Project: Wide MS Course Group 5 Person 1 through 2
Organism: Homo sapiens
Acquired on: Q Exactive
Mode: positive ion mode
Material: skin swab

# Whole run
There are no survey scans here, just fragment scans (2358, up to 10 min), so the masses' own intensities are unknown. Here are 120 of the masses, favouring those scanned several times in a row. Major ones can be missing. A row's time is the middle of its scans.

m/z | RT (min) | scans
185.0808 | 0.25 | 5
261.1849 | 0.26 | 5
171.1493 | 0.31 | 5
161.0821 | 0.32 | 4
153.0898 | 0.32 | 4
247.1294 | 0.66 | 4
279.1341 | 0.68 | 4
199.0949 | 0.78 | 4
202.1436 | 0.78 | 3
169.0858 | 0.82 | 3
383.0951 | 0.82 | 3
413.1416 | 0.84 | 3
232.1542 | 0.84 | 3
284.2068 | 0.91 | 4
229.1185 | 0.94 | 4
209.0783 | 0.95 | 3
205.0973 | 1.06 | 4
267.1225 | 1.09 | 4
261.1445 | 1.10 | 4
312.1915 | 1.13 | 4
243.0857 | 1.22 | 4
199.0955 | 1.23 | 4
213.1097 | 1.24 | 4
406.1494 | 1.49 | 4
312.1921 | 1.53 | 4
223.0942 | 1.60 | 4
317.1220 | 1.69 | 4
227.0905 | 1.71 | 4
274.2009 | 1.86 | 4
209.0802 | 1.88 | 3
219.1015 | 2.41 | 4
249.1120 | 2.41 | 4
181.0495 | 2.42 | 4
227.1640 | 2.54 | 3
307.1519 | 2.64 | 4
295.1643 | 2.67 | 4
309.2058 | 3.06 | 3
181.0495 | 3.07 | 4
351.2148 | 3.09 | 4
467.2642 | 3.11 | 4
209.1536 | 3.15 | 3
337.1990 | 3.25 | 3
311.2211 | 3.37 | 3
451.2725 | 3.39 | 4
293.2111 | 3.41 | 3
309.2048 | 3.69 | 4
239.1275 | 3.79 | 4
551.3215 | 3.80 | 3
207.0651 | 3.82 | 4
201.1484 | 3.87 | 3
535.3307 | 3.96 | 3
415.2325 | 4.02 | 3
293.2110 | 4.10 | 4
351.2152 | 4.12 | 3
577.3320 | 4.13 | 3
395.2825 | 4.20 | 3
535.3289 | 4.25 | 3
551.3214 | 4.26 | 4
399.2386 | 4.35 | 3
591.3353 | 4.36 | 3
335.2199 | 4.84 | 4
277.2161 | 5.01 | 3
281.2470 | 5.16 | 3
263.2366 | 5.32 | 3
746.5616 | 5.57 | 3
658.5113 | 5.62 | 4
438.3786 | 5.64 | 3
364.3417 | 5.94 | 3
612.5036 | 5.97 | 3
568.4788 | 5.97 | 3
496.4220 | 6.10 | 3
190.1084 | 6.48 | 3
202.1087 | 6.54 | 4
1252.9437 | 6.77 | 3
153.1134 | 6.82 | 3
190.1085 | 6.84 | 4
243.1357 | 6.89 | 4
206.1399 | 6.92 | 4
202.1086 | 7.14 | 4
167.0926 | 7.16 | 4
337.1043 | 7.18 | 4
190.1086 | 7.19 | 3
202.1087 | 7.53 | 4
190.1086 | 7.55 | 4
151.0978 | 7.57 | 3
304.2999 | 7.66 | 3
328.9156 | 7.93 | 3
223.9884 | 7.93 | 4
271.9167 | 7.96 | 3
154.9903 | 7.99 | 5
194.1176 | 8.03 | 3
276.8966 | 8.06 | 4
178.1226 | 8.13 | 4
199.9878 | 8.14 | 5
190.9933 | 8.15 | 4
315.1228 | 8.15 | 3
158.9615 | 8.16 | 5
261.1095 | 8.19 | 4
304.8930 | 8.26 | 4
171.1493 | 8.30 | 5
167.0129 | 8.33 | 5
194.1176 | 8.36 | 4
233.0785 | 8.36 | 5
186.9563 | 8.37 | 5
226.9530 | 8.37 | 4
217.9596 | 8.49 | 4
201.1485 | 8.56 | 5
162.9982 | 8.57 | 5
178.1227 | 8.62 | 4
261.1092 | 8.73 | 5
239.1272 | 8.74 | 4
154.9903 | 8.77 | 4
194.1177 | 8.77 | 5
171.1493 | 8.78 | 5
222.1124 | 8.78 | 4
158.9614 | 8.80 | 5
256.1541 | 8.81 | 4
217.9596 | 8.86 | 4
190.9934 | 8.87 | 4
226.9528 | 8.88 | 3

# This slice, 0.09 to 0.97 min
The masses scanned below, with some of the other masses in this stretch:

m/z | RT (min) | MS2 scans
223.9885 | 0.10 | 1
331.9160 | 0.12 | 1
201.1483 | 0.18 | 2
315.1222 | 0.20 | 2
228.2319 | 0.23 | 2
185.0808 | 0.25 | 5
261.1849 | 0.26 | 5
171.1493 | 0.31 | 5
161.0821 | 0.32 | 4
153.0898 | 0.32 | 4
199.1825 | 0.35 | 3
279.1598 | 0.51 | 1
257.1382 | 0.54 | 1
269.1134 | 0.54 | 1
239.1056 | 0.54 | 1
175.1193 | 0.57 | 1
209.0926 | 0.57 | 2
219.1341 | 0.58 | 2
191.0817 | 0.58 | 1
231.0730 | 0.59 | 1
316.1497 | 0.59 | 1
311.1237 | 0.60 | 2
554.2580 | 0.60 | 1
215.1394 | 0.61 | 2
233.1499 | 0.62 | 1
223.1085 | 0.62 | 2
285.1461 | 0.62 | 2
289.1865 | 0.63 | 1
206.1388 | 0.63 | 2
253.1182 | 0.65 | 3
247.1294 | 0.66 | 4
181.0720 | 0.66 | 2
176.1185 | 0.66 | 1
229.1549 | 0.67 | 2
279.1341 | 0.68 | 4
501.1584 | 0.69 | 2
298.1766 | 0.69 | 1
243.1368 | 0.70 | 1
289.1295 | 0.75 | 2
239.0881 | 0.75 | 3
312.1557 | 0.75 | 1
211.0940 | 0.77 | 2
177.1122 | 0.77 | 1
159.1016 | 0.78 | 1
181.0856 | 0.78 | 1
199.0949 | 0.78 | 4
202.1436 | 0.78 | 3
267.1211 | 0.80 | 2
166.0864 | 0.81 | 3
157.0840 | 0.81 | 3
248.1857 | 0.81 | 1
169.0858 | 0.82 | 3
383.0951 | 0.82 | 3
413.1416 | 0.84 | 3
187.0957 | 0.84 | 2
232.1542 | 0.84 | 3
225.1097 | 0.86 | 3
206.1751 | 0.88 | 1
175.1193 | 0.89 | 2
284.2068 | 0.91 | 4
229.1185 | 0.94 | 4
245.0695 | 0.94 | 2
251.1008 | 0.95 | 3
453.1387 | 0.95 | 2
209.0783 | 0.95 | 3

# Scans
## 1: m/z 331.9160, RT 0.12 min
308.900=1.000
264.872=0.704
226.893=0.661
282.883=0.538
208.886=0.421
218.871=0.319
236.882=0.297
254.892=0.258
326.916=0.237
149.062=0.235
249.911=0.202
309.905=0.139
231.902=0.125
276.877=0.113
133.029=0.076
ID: Likely inorganic or metal-containing ion.

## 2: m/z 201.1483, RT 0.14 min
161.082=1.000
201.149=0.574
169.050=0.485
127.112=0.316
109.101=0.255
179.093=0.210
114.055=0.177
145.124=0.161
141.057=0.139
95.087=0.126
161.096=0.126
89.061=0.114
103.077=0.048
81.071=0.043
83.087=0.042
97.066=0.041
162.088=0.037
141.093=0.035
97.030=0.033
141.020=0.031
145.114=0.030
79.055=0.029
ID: Tentative composition C11H21O3+. The call may need more than this one scan. Much of the strong signal is not assigned to this ion.

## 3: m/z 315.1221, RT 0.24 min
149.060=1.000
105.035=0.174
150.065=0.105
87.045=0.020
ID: [M+H]+ of C18H18O5; probably Diethylene glycol dibenzoate, O=C(OCCOCCOC(=O)c1ccccc1)c1ccccc1 or a near isomer.
Assigned peaks: 149.060 C9H9O2+
Structure candidates for C18H18O5 [M+H]+, most likely first: Diethylene glycol dibenzoate, O=C(OCCOCCOC(=O)c1ccccc1)c1ccccc1, p=0.42 | not listed, p=0.58

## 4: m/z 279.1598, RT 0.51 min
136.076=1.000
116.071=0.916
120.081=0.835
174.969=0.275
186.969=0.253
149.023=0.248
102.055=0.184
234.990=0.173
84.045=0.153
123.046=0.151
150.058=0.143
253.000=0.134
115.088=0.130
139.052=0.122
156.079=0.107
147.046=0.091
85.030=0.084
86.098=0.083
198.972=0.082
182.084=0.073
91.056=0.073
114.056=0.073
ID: Small ions: 120.081 C8H10N+, 116.071 C5H10NO2+, 102.055 C4H8NO2+, 84.045 C4H6NO+.

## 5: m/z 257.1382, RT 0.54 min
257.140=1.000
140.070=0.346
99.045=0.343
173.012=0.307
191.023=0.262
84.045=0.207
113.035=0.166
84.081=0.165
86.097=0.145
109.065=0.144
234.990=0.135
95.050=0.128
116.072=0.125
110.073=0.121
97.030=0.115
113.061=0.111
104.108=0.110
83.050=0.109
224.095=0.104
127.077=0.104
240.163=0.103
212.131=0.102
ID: Small ions: 109.065 C7H9O+, 99.045 C5H7O2+, 86.097 C5H12N+, 84.081 C5H10N+, 84.045 C4H6NO+.

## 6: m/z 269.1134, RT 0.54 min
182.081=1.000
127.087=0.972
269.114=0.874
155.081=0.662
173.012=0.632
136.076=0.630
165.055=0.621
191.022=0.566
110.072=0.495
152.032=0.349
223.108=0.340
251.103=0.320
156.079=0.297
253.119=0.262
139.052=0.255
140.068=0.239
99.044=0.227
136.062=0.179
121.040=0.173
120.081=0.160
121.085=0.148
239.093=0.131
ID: [M+H]+ of C12H16N2O5; a weak lead is Ser-Tyr, NC(CO)C(=O)NC(Cc1ccc(O)cc1)C(=O)O or something close to it.
Assigned peaks: 269.114 precursor | 251.103 C12H15N2O4+ (loss of H2O) | 223.108 C11H15N2O3+ (loss of CH2O2) | 191.022 C9H5NO4+• | 182.081 C9H12NO3+ (loss of C3H5NO2) | 165.055 C9H9O3+ | 155.081 C7H11N2O2+ | 136.076 C8H10NO+ | 136.062 C7H8N2O+• | 127.087 C6H11N2O+ | 121.040 C6H5N2O+ | 120.081 C8H10N+ | 99.044 C5H7O2+
Structure candidates for C12H16N2O5 [M+H]+, most likely first: Ser-Tyr, NC(CO)C(=O)NC(Cc1ccc(O)cc1)C(=O)O, p=0.30 | not listed, p=0.70

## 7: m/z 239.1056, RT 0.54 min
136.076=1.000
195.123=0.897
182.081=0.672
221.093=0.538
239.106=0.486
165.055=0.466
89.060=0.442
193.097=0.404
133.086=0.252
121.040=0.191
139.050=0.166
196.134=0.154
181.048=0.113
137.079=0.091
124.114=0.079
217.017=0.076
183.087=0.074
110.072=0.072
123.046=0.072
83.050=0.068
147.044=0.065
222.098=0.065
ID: Small ions: 89.060 C4H9O2+, 83.050 C5H7O+.

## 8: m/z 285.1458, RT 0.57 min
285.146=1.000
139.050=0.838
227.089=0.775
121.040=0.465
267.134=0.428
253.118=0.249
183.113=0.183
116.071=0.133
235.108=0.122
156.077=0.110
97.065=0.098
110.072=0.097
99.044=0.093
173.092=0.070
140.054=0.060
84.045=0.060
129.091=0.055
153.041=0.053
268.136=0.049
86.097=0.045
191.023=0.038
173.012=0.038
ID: Small ions: 173.092 C7H13N2O3+, 139.050 C6H7N2O2+, 116.071 C5H10NO2+, 99.044 C5H7O2+, 97.065 C6H9O+, 86.097 C5H12N+, 84.045 C4H6NO+.

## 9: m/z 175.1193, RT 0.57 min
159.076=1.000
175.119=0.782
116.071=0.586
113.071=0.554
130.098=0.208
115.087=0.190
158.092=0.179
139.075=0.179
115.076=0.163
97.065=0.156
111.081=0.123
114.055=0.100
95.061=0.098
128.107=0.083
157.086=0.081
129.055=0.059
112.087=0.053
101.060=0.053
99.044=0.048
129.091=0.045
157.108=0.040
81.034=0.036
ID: The ion is C6H15N4O2+.
Assigned peaks: 175.119 precursor | 158.092 C6H12N3O2+ (loss of NH3) | 157.108 C6H13N4O+ (loss of H2O) | 130.098 C5H12N3O+ (loss of CH3NO) | 116.071 C5H10NO2+ (loss of CH5N3) | 115.087 C5H11N2O+ (loss of CH4N2O) | 114.055 C5H8NO2+ (loss of CH7N3) | 113.071 C5H9N2O+ (loss of CH6N2O) | 112.087 C5H10N3+ (loss of CH5NO2) | 95.061 C5H7N2+

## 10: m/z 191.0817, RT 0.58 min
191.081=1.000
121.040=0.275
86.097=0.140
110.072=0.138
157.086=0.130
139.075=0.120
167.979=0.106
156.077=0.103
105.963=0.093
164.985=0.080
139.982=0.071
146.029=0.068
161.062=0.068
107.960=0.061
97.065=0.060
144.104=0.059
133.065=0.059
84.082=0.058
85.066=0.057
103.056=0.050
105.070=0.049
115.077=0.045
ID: Small ions: 105.070 C8H9+, 97.065 C6H9O+.

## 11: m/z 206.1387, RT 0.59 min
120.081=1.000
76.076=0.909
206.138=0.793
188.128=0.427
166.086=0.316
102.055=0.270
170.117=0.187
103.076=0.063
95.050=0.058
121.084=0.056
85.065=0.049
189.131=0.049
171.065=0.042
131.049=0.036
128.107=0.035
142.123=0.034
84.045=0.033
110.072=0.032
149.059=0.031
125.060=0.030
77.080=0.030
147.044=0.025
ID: [M+H]+ of C9H19NO4, probably Dexpanthenol, CC(C)(CO)C(O)C(=O)NCCCO.
Assigned peaks: 206.138 precursor | 188.128 C9H18NO3+ (loss of H2O) | 170.117 C9H16NO2+ (loss of 2 H2O) | 120.081 C8H10N+ | 103.076 C5H11O2+ | 102.055 C4H8NO2+ | 95.050 C6H7O+ | 85.065 C5H9O+ | 76.076 C3H10NO+
Structure candidates for C9H19NO4 [M+H]+, most likely first: Dexpanthenol, CC(C)(CO)C(O)C(=O)NCCCO, p=0.74 | not listed, p=0.26

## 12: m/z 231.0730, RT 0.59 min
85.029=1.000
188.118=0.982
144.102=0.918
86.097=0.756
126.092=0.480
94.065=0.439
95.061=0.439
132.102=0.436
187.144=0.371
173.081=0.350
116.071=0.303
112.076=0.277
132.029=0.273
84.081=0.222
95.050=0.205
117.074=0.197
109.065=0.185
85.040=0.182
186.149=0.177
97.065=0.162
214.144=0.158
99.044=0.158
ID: Small ions: 116.071 C5H10NO2+, 112.076 C6H10NO+, 109.065 C7H9O+, 99.044 C5H7O2+, 97.065 C6H9O+, 95.061 C5H7N2+, 95.050 C6H7O+, 94.065 C6H8N+, 85.040 C3H5N2O+, 85.029 C4H5O2+, 84.081 C5H10N+.

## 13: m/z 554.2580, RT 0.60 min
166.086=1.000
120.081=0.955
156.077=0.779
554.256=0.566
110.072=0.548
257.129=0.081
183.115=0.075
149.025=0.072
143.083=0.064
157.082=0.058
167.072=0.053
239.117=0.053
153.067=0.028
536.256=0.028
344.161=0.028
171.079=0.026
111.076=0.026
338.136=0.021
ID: Small ions: 156.077 C6H10N3O2+, 120.081 C8H10N+.

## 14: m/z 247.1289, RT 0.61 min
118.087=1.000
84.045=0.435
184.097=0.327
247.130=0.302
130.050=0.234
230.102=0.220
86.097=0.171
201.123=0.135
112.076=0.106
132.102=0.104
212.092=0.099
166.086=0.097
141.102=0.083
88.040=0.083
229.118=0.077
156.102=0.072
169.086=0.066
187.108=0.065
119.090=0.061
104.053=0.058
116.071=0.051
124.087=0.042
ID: [M+H]+ of C10H18N2O5; best candidate, uncertain: gamma-glutamylvaline, CC(C)C(NC(=O)CCC(N)C(=O)O)C(=O)O.
Assigned peaks: 247.130 precursor | 230.102 C10H16NO5+ (loss of NH3) | 229.118 C10H17N2O4+ (loss of H2O) | 212.092 C10H14NO4+ (loss of H2O + NH3) | 201.123 C9H17N2O3+ (loss of CH2O2) | 187.108 C8H15N2O3+ (loss of C2H4O2) | 184.097 C9H14NO3+ (loss of CH5NO2) | 169.086 C9H13O3+ (loss of CH6N2O2) | 166.086 C9H12NO2+ | 156.102 C8H14NO2+ (loss of C2H5NO3) | 141.102 C7H13N2O+ | 132.102 C6H14NO2+ | 130.050 C5H8NO3+ | 118.087 C5H12NO2+ | 116.071 C5H10NO2+ | 112.076 C6H10NO+ | 88.040 C3H6NO2+ | 86.097 C5H12N+ | 84.045 C4H6NO+
Structure candidates for C10H18N2O5 [M+H]+, most likely first: gamma-glutamylvaline, CC(C)C(NC(=O)CCC(N)C(=O)O)C(=O)O, p=0.68 | 2-amino-5-[[(1S)-1-carboxybutyl]amino]-5-oxopentanoic acid, CCCC(NC(=O)CCC(N)C(=O)O)C(=O)O, p=0.08 | not listed, p=0.24

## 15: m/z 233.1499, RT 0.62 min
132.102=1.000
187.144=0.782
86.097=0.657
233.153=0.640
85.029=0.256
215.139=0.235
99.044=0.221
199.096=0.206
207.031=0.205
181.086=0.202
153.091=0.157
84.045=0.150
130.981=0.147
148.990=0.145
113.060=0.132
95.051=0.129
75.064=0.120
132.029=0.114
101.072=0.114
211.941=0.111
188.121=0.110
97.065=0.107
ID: Precursor loses H2O to 215.139, CH2O2 to 187.144. Small ions: 113.060 C6H9O2+, 99.044 C5H7O2+, 97.065 C6H9O+, 86.097 C5H12N+, 85.029 C4H5O2+, 84.045 C4H6NO+. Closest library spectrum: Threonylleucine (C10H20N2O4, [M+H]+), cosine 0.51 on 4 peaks; too weak to name it.

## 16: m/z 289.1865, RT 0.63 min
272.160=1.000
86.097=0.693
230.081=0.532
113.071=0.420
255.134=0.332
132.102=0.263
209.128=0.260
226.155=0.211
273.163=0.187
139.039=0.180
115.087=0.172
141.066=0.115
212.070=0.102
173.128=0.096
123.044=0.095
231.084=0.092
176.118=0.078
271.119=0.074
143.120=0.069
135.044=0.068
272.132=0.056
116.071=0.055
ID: Tentative composition C12H25N4O4+.
Assigned peaks: 272.160 C12H22N3O4+ (loss of NH3) | 226.155 C11H20N3O2+ (loss of CH5NO2) | 209.128 C11H17N2O2+ | 176.118 C10H14N3+ | 173.128 C8H17N2O2+ | 141.066 C6H9N2O2+ | 139.039 C7H7O3+ | 135.044 C8H7O2+ | 132.102 C6H14NO2+ | 123.044 C7H7O2+ | 116.071 C5H10NO2+ | 115.087 C5H11N2O+ | 113.071 C5H9N2O+ | 86.097 C5H12N+

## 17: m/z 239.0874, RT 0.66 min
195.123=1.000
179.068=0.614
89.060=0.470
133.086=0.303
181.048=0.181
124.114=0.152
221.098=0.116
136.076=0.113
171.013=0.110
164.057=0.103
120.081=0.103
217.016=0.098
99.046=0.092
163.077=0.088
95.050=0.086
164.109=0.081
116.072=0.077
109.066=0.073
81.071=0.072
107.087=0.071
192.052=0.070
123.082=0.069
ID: Precursor loses C2H5NO2 to 164.057. Small ions: 133.086 C6H13O3+, 81.071 C6H9+.

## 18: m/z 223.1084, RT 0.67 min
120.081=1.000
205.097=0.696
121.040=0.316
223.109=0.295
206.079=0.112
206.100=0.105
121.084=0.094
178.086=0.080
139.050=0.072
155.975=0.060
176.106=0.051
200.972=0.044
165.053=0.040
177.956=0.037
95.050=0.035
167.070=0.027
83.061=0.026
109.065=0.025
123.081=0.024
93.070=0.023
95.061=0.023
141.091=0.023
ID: Tentative composition C11H15N2O3+.
Assigned peaks: 223.109 precursor | 205.097 C11H13N2O2+ (loss of H2O) | 178.086 C10H12NO2+ (loss of CH3NO) | 139.050 C6H7N2O2+ (loss of C5H8O) | 121.040 C6H5N2O+ | 120.081 C8H10N+

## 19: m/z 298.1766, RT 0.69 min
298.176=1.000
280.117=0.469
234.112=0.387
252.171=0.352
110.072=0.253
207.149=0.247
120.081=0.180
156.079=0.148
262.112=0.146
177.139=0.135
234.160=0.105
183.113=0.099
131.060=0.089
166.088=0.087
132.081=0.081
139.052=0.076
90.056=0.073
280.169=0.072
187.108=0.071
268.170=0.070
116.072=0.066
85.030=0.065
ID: Precursor loses CH2O2 to 252.171. Small ions: 132.081 C9H10N+, 120.081 C8H10N+, 90.056 C3H8NO2+.

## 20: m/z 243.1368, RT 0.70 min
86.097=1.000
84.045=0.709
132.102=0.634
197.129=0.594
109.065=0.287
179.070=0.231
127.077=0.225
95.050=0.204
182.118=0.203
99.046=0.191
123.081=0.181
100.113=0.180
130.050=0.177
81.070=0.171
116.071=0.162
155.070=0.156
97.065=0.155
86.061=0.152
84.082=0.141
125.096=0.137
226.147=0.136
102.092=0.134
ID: Small ions: 109.065 C7H9O+, 100.113 C6H14N+, 97.065 C6H9O+, 95.050 C6H7O+, 86.097 C5H12N+, 81.070 C6H9+.

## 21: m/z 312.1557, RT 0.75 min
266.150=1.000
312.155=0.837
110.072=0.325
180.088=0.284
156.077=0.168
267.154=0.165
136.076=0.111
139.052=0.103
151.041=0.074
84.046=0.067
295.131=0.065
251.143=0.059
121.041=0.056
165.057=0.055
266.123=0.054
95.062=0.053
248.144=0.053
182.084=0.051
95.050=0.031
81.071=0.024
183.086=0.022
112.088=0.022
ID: Ion C14H22N3O5+, likely [M+H]+ of C14H21N3O5; structure open. This scan alone may not settle the call.
Assigned peaks: 312.155 precursor | 266.150 C13H20N3O3+ (loss of CH2O2) | 156.077 C6H10N3O2+ | 136.076 C8H10NO+ | 110.072 C5H8N3+
Structure candidates for C14H21N3O5 [M+H]+, most likely first: O=C(O)CCCCCCC(=O)NC(Cc1cnc[nH]1)C(=O)O (in silico), p=0.10 | not listed, p=0.90

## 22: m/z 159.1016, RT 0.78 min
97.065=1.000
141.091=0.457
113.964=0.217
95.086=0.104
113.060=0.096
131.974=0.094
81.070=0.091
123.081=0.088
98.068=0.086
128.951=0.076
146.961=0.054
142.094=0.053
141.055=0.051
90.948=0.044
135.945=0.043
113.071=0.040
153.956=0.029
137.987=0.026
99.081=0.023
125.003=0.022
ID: Ion C8H15O3+, likely [M+H]+ of C8H14O3; structure open. This scan alone may not settle the call.
Assigned peaks: 141.091 C8H13O2+ (loss of H2O) | 113.060 C6H9O2+ (loss of C2H6O) | 97.065 C6H9O+ (loss of C2H6O2) | 95.086 C7H11+ (loss of CH2O2 + H2O) | 81.070 C6H9+ (loss of C2H6O3)

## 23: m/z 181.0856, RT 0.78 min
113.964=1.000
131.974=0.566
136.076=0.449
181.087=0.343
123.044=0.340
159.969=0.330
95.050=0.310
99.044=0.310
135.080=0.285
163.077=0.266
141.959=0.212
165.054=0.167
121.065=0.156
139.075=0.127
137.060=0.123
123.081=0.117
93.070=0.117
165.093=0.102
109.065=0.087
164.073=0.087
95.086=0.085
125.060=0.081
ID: Tentative composition C10H13O3+.

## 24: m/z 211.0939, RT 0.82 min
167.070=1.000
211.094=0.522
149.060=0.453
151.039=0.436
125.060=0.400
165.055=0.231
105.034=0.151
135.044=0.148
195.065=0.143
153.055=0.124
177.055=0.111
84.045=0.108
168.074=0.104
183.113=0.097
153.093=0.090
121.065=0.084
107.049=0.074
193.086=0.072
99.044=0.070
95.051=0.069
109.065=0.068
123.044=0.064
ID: Tentative composition C9H16NaO4+. The call may need more than this one scan.

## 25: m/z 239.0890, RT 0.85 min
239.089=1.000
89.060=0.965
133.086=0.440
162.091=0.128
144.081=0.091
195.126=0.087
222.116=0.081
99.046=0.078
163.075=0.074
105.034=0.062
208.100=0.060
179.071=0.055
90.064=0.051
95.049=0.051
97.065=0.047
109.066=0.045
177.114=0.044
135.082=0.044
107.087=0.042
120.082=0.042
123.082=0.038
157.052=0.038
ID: Ion C10H16NaO5+, likely [M+Na]+ of C10H16O5; structure open. This scan alone may not settle the call.
Assigned peaks: 239.089 precursor | 179.071 C10H11O3+ | 163.075 C10H11O2+ | 133.086 C6H13O3+ | 105.034 C7H5O+ | 97.065 C6H9O+ | 95.049 C6H7O+ | 89.060 C4H9O2+

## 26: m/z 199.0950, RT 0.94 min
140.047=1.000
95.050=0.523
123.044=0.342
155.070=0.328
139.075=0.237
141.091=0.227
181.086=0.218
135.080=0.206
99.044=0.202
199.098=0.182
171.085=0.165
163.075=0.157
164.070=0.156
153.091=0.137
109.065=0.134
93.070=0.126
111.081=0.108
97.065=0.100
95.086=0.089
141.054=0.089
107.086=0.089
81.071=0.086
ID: Precursor loses H2O to 181.086, 2 H2O to 163.075. Small ions: 123.044 C7H7O2+, 111.081 C7H11O+, 109.065 C7H9O+, 107.086 C8H11+, 99.044 C5H7O2+, 97.065 C6H9O+, 95.086 C7H11+, 95.050 C6H7O+, 93.070 C7H9+.

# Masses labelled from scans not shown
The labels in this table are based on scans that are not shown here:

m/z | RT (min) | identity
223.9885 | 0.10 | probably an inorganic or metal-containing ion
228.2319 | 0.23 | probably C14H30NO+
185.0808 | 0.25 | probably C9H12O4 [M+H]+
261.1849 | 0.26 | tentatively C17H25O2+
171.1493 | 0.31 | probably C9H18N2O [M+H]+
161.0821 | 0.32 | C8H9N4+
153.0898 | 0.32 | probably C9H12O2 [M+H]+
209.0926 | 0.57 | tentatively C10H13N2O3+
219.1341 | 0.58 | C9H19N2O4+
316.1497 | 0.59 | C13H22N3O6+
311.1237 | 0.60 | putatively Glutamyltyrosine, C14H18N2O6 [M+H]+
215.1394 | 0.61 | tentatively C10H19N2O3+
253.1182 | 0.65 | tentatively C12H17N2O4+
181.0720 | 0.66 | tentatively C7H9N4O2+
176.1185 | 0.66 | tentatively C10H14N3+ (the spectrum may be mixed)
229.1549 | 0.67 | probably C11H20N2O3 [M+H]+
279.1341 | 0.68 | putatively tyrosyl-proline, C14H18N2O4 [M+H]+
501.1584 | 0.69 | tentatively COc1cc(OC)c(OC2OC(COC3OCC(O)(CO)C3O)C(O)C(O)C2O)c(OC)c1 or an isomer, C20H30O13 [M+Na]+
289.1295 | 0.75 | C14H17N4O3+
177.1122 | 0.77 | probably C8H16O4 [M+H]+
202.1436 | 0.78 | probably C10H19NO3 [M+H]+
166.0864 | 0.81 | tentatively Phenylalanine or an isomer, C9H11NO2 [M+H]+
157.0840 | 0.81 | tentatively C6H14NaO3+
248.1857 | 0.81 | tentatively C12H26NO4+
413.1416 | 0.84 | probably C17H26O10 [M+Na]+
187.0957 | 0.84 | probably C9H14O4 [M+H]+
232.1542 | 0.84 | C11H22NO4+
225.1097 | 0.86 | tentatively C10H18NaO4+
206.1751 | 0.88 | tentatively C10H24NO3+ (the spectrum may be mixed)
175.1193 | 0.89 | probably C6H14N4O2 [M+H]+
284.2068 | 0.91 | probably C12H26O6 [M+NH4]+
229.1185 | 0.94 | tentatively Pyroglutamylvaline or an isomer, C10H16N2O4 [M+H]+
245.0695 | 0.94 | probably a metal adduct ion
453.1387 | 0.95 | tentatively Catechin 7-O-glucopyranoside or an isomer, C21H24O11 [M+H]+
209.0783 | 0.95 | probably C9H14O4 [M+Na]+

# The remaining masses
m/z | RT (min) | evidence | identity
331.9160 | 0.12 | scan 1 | probably an inorganic or metal-containing ion
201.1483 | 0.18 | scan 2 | tentatively C11H21O3+ (the spectrum may be mixed)
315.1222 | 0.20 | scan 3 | likely Diethylene glycol dibenzoate or an isomer, C18H18O5 [M+H]+, usually a lab contaminant
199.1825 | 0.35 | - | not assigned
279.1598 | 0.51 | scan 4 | not assigned
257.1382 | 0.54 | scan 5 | not assigned
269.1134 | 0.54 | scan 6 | tentatively Ser-Tyr or an isomer, C12H16N2O5 [M+H]+
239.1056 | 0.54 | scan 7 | not assigned
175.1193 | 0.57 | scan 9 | C6H15N4O2+
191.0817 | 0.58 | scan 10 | not assigned
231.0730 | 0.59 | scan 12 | not assigned
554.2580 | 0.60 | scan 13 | not assigned
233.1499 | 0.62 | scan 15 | not assigned
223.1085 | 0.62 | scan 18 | tentatively C11H15N2O3+
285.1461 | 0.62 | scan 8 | not assigned
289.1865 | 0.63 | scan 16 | tentatively C12H25N4O4+
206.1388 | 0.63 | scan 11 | likely Dexpanthenol, C9H19NO4 [M+H]+
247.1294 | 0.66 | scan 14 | tentatively gamma-glutamylvaline, C10H18N2O5 [M+H]+
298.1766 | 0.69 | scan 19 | not assigned
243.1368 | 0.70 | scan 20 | not assigned
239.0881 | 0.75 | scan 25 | probably C10H16O5 [M+Na]+
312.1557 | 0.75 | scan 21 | probably C14H21N3O5 [M+H]+
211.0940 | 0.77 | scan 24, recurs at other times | tentatively C9H16NaO4+ (perhaps background, or a peak's tail)
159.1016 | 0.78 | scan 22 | probably C8H14O3 [M+H]+
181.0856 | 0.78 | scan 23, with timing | probably [M+H-2H2O]+ of the molecule that gives 239.0881 (C10H16O5)
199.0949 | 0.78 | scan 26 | not assigned
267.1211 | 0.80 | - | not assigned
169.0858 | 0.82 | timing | probably [M+H-H2O]+ of the molecule that gives 187.0957 (C9H14O4)
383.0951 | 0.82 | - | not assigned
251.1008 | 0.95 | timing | probably [M+Na]+ of the molecule that gives 229.1185 (tentatively Pyroglutamylvaline or an isomer)

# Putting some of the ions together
- At 0.75 min, 2 masses probably come from one molecule, C10H16O5: 239.0881 [M+Na]+ and 181.0856 [M+H-2H2O]+.
- At 0.84 min, 2 masses probably come from one molecule, C9H14O4: 187.0957 [M+H]+ and 169.0858 [M+H-H2O]+.
- At 0.94 min, 2 masses probably come from one molecule, tentatively Pyroglutamylvaline or an isomer (C10H16N2O4): 229.1185 [M+H]+ and 251.1008 [M+Na]+.